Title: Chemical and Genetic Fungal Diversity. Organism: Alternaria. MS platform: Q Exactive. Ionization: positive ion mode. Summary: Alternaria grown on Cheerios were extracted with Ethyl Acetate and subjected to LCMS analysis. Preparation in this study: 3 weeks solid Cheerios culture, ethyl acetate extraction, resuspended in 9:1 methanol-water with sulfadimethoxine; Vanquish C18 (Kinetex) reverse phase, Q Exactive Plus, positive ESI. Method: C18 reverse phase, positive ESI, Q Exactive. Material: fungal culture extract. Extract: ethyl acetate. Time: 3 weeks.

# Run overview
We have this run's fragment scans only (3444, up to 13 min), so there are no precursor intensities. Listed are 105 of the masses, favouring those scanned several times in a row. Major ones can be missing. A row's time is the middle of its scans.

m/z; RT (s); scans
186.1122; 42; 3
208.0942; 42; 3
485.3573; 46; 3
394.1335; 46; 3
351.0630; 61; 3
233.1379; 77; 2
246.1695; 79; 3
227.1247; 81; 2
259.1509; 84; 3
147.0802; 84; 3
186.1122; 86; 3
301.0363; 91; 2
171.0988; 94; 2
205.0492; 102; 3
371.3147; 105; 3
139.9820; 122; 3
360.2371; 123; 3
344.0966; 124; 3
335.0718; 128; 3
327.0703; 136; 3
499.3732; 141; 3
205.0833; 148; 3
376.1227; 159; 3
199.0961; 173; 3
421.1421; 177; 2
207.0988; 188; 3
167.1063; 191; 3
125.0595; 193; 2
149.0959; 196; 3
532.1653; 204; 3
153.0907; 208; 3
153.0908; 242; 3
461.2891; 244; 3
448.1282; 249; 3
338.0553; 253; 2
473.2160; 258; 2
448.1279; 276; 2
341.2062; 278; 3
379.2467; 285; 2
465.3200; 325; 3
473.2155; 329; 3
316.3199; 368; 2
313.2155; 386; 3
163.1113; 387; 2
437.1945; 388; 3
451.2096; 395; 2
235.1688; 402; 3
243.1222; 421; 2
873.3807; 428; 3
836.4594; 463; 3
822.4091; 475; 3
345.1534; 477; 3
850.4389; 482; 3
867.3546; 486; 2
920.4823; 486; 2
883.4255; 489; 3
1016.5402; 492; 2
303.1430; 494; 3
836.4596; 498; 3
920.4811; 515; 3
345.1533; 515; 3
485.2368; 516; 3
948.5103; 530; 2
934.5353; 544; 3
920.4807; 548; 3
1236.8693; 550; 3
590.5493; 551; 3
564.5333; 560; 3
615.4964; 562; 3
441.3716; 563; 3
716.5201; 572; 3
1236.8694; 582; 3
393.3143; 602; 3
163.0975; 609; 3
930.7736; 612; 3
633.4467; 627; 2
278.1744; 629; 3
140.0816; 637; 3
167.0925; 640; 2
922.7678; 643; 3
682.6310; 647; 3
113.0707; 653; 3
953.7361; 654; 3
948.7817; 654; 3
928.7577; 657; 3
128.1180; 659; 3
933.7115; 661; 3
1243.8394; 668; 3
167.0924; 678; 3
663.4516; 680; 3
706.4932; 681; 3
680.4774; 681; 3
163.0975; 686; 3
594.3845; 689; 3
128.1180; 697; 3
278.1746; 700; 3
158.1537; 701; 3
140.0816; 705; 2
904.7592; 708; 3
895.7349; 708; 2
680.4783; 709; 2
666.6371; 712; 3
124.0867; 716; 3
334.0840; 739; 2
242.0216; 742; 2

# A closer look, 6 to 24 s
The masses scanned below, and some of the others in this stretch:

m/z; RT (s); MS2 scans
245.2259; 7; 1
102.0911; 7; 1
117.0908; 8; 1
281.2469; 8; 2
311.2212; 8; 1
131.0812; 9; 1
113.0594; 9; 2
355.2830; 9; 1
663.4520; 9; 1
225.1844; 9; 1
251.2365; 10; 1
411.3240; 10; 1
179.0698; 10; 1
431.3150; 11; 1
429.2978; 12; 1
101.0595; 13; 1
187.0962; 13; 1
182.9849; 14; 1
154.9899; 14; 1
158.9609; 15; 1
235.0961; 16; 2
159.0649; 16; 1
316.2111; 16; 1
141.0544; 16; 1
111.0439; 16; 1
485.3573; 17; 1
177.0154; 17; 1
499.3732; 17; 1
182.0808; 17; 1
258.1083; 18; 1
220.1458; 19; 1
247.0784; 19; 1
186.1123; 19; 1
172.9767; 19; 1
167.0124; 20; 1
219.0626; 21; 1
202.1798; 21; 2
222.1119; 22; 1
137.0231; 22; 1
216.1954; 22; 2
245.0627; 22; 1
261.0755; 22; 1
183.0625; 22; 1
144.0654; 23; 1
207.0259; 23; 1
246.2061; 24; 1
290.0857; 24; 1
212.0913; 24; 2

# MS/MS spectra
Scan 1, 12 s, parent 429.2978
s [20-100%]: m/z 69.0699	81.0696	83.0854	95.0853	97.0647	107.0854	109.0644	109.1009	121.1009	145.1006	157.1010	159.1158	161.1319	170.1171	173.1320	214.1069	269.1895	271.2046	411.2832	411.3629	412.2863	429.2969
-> C27H41O4+; most likely C27H40O4 as [M+H]+. No structure assigned. This scan alone may not settle the call. (p = 0.90).
Peak assignments: m/z 429.2969 precursor | m/z 271.2046 C19H27O+ | m/z 269.1895 C19H25O+ | m/z 173.1320 C13H17+ | m/z 161.1319 C12H17+ | m/z 159.1158 C12H15+ | m/z 157.1010 C12H13+ | m/z 145.1006 C11H13+ | m/z 121.1009 C9H13+ | m/z 109.1009 C8H13+ | m/z 109.0644 C7H9O+ | m/z 107.0854 C8H11+ | m/z 97.0647 C6H9O+ | m/z 95.0853 C7H11+ | m/z 83.0854 C6H11+ | m/z 81.0696 C6H9+ | m/z 69.0699 C5H9+
Ranked candidates for C27H40O4 [M+H]+: 5% CC1C2C(CC3C4CCC5=CC(=O)CCC5(C)C4CCC32C)OC12CCC(C)(CO)O2 (in silico) | 4% CC1C2C(CC3C4CC=C5CC(=O)CCC5(C)C4CCC32C)OC12CCC(C)(O)CO2 | 3% CC(CCC1OC2CC3C4CCC5=CC(=O)CCC5(C)C4CCC3(C)C2C1C)C(=O)O | 88% other

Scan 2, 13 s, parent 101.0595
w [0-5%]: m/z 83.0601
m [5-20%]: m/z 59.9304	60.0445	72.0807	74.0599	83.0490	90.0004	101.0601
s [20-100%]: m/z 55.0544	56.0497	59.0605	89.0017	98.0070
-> C5H9O2+; most likely C5H8O2 as [M+H]+. No structure assigned. Much of the strong signal is not assigned to this ion.

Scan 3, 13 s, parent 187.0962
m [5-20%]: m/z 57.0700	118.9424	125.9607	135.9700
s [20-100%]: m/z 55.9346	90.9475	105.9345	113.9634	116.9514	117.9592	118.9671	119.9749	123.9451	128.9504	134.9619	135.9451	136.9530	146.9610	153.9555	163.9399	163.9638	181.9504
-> Likely inorganic or metal-containing ion. (p = 0.80)

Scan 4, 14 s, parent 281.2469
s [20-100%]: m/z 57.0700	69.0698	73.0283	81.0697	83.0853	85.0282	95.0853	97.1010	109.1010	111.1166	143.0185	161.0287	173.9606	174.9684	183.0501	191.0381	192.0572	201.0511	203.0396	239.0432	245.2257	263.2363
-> The ion is C18H33O2+. (p = 1.00).
Peak assignments: m/z 263.2363 C18H31O+ (loss of H2O) | m/z 245.2257 C18H29+ (loss of 2 H2O) | m/z 111.1166 C8H15+ | m/z 109.1010 C8H13+ | m/z 97.1010 C7H13+ | m/z 95.0853 C7H11+ | m/z 85.0282 C4H5O2+ | m/z 83.0853 C6H11+ | m/z 81.0697 C6H9+ | m/z 73.0283 C3H5O2+ | m/z 69.0698 C5H9+ | m/z 57.0700 C4H9+

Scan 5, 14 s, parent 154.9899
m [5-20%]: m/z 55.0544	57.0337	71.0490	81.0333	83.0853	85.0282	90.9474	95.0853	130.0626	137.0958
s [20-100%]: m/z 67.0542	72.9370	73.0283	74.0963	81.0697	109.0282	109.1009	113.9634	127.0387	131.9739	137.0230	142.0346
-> Reads as iron adduct ion (FeC4H7N2O+). This scan alone may not settle the call. (p = 0.91)

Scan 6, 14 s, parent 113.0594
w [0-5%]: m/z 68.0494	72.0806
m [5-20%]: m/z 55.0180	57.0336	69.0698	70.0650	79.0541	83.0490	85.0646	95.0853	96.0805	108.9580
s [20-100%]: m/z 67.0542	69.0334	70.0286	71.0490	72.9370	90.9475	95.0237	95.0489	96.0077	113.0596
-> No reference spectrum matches. No formula scored well. Losses from the precursor: H2O to 95.0489, CO to 85.0646, C2H2O to 71.0490, CH2O2 to 67.0542. By mass alone: 95.0489 C6H7O+, 85.0646 C5H9O+, 83.0490 C5H7O+, 79.0541 C6H7+, 71.0490 C4H7O+, 70.0286 C3H4NO+, 69.0698 C5H9+, 69.0334 C4H5O+, 68.0494 C4H6N+, 67.0542 C5H7+, 57.0336 C3H5O+, 55.0180 C3H3O+.

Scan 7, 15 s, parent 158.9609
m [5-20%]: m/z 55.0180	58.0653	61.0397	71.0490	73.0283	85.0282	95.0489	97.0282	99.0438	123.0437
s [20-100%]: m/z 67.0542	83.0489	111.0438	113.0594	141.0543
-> Reads as iron adduct ion (FeC3H5NO3+). This scan alone may not settle the call. (p = 0.94)

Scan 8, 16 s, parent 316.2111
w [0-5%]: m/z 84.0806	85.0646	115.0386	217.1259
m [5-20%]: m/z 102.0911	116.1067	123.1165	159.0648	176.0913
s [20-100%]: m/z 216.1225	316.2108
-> Tentatively COC(=O)CCC(=O)OCCN1C(C)(C)CC(O)CC1(C)C (C16H29NO5, [M+H]+). (p = 0.65).
Peak assignments: m/z 316.2108 precursor | m/z 216.1225 C10H18NO4+ | m/z 176.0913 C7H14NO4+ | m/z 159.0648 C7H11O4+ | m/z 123.1165 C9H15+ | m/z 116.1067 C6H14NO+ | m/z 115.0386 C5H7O3+ | m/z 102.0911 C5H12NO+ | m/z 85.0646 C5H9O+ | m/z 84.0806 C5H10N+
Ranked candidates for C16H29NO5 [M+H]+: 65% COC(=O)CCC(=O)OCCN1C(C)(C)CC(O)CC1(C)C | 6% C=C(CC(=O)OC)OOCCN1C(C)(C)CC(O)CC1(C)C | 3% COC(=O)CCC(=O)OCCN1C(C)(C)CCC(O)C1(C)C | 26% other

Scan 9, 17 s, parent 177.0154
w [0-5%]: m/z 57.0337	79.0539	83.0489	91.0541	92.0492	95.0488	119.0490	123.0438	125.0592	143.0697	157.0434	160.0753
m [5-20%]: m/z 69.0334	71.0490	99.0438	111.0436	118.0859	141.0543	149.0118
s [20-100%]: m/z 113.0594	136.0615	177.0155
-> The ion is C7H6NaO4+. This ion alone may not settle the call.

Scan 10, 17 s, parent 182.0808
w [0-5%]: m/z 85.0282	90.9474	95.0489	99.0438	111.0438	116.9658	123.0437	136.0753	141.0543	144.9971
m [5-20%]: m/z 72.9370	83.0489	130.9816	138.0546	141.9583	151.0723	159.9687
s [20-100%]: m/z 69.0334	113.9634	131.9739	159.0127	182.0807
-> The ion is C9H12NO3+. This scan alone may not settle the call.

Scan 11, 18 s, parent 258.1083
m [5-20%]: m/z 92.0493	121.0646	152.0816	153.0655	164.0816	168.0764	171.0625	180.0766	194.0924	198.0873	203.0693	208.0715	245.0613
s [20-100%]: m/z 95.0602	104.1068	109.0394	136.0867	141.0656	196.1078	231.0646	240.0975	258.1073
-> C10H16N3O5+; most likely C10H15N3O5 as [M+H]+. No structure assigned. (p = 0.91).
Peak assignments: m/z 258.1073 precursor | m/z 240.0975 C10H14N3O4+ (loss of H2O) | m/z 208.0715 C9H10N3O3+ | m/z 198.0873 C8H12N3O3+ (loss of C2H4O2) | m/z 196.1078 C9H14N3O2+ (loss of CH2O3) | m/z 194.0924 C9H12N3O2+ (loss of CH2O2 + H2O) | m/z 180.0766 C8H10N3O2+ (loss of C2H6O3) | m/z 171.0625 C6H9N3O3+• | m/z 168.0764 C7H10N3O2+ (loss of C3H6O3) | m/z 164.0816 C8H10N3O+ (loss of C2H6O4) | m/z 153.0655 C7H9N2O2+ | m/z 152.0816 C7H10N3O+ | m/z 141.0656 C6H9N2O2+ | m/z 136.0867 C7H10N3+ | m/z 121.0646 C8H9O+ | m/z 109.0394 C5H5N2O+ | m/z 95.0602 C5H7N2+ | m/z 92.0493 C6H6N+

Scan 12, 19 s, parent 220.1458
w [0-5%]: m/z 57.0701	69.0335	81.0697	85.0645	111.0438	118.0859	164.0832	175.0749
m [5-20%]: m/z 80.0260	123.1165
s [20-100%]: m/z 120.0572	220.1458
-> C11H23ClNO+; most likely C11H22ClNO as [M+H]+. No structure assigned. (p = 0.83).
Peak assignments: m/z 220.1458 precursor | m/z 164.0832 C7H15ClNO+ (loss of C4H8) | m/z 123.1165 C9H15+ | m/z 120.0572 C5H11ClN+ | m/z 85.0645 C5H9O+ | m/z 81.0697 C6H9+ | m/z 80.0260 C2H7ClN+ | m/z 69.0335 C4H5O+ | m/z 57.0701 C4H9+
Ranked candidates for C11H22ClNO [M+H]+: 17% CC1(C)CC(O)CC(C)(C)N1CCCl (in silico) | 83% other

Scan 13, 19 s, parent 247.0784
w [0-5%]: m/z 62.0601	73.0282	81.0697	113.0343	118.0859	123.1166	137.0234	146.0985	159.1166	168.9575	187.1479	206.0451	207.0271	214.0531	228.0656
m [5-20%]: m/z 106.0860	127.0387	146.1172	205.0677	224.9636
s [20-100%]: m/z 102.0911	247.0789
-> The ion is C8H16NaO7+. This ion alone may not settle the call.

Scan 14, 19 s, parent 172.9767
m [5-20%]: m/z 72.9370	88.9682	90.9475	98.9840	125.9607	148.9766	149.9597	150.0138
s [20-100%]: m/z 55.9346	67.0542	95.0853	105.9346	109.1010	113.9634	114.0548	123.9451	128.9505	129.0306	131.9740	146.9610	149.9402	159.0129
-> Reads as iron adduct ion (FeC4H7NO3+). (p = 0.95)

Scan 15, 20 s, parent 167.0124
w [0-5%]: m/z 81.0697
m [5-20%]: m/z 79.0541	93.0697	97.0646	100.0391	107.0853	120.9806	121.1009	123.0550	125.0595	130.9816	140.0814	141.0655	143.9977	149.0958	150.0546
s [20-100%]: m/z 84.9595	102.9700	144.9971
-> Likely inorganic or metal-containing ion. This scan alone may not settle the call. (p = 0.78)

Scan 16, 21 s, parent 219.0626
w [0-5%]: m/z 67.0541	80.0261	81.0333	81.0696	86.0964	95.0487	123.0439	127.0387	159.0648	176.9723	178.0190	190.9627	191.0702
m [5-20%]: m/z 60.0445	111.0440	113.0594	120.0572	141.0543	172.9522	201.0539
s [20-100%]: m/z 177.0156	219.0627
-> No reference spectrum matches. No formula scored well. Losses from the precursor: C3H6 to 177.0156. By mass alone: 141.0543 C7H9O3+, 127.0387 C6H7O3+, 123.0439 C7H7O2+, 113.0594 C6H9O2+, 111.0440 C6H7O2+, 95.0487 C6H7O+, 86.0964 C5H12N+, 81.0696 C6H9+, 81.0333 C5H5O+, 67.0541 C5H7+, 60.0445 C2H6NO+.

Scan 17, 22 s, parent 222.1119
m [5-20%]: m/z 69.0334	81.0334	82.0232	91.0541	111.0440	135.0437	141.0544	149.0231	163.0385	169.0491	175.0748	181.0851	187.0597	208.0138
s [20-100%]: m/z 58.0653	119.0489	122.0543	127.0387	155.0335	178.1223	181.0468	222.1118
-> C12H16NO3+; most likely C12H15NO3 as [M+H]+. No structure assigned. (p = 0.83).
Peak assignments: m/z 222.1118 precursor | m/z 181.0851 C10H13O3+ (loss of C2H3N) | m/z 178.1223 C11H16NO+ (loss of CO2) | m/z 175.0748 C11H11O2+ (loss of CH5NO) | m/z 163.0385 C9H7O3+ (loss of C3H9N) | m/z 149.0231 C8H5O3+ (loss of C4H11N) | m/z 141.0544 C7H9O3+ (loss of C5H7N) | m/z 135.0437 C8H7O2+ (loss of C4H9NO) | m/z 127.0387 C6H7O3+ (loss of C6H9N) | m/z 119.0489 C8H7O+ | m/z 111.0440 C6H7O2+ | m/z 91.0541 C7H7+ | m/z 81.0334 C5H5O+ | m/z 69.0334 C4H5O+ | m/z 58.0653 C3H8N+

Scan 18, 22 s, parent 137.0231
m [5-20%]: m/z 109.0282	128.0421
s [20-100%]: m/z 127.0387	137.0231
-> The ion is C7H5O3+. Much of the strong signal is not assigned to this ion.

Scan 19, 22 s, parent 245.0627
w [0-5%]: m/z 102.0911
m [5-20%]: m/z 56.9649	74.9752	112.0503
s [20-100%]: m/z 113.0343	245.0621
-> Best ion formula, uncertain: C8H14NaO7+. This ion alone may not settle the call. Much of the strong signal is not assigned to this ion.

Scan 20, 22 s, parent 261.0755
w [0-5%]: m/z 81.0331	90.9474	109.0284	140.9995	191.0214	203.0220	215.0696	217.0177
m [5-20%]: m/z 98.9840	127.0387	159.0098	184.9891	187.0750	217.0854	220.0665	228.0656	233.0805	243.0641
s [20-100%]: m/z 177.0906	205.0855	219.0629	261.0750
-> The ion is C14H13O5+. This scan alone may not settle the call.

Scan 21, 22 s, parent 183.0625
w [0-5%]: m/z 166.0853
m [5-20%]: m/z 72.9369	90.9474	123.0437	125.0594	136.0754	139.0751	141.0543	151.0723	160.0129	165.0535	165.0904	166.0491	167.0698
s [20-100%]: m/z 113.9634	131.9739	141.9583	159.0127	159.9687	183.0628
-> C7H12NaO4+; most likely C7H12O4 as [M+Na]+. No structure assigned. Much of the strong signal is not assigned to this ion.

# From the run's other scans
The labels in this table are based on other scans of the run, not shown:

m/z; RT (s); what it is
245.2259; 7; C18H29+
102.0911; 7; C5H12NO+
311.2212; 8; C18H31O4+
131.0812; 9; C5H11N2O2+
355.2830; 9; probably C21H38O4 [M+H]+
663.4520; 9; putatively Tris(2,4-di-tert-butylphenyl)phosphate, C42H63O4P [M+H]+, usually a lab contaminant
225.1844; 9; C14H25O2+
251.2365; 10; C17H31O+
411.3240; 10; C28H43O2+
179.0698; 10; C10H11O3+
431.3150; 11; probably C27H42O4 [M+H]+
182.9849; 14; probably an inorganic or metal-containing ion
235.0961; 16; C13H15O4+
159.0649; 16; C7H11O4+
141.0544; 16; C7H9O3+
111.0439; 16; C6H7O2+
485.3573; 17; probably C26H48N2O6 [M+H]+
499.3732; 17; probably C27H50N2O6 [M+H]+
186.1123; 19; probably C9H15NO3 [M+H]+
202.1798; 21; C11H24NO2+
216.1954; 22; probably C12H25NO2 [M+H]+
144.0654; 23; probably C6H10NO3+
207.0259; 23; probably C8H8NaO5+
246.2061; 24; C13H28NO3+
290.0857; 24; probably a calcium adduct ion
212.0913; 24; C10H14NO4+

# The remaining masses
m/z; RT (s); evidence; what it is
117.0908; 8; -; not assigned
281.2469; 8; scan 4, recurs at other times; C18H33O2+ (perhaps background, or a peak's tail)
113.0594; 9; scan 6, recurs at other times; not assigned (perhaps background, or a peak's tail)
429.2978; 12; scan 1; probably C27H40O4 [M+H]+
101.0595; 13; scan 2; probably C5H8O2 [M+H]+ (the spectrum may be mixed)
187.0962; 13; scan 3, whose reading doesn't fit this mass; not assigned
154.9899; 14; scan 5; probably an iron adduct ion
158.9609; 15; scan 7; probably an iron adduct ion
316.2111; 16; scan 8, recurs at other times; tentatively COC(=O)CCC(=O)OCCN1C(C)(C)CC(O)CC1(C)C, C16H29NO5 [M+H]+, usually a lab contaminant (perhaps background, or a peak's tail)
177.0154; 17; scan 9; probably C7H6NaO4+
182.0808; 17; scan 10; probably C9H12NO3+
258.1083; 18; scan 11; probably C10H15N3O5 [M+H]+
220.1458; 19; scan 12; probably C11H22ClNO [M+H]+
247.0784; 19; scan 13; probably C8H16NaO7+
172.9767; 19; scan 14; probably an iron adduct ion
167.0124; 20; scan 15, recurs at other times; probably an inorganic or metal-containing ion (perhaps background, or a peak's tail)
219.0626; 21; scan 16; not assigned
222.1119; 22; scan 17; probably C12H15NO3 [M+H]+
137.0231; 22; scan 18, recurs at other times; probably C7H5O3+ (the spectrum may be mixed) (perhaps background, or a peak's tail)
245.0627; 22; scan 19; tentatively C8H14NaO7+ (the spectrum may be mixed)
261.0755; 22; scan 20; probably C14H13O5+
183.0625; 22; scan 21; probably C7H12O4 [M+Na]+ (the spectrum may be mixed)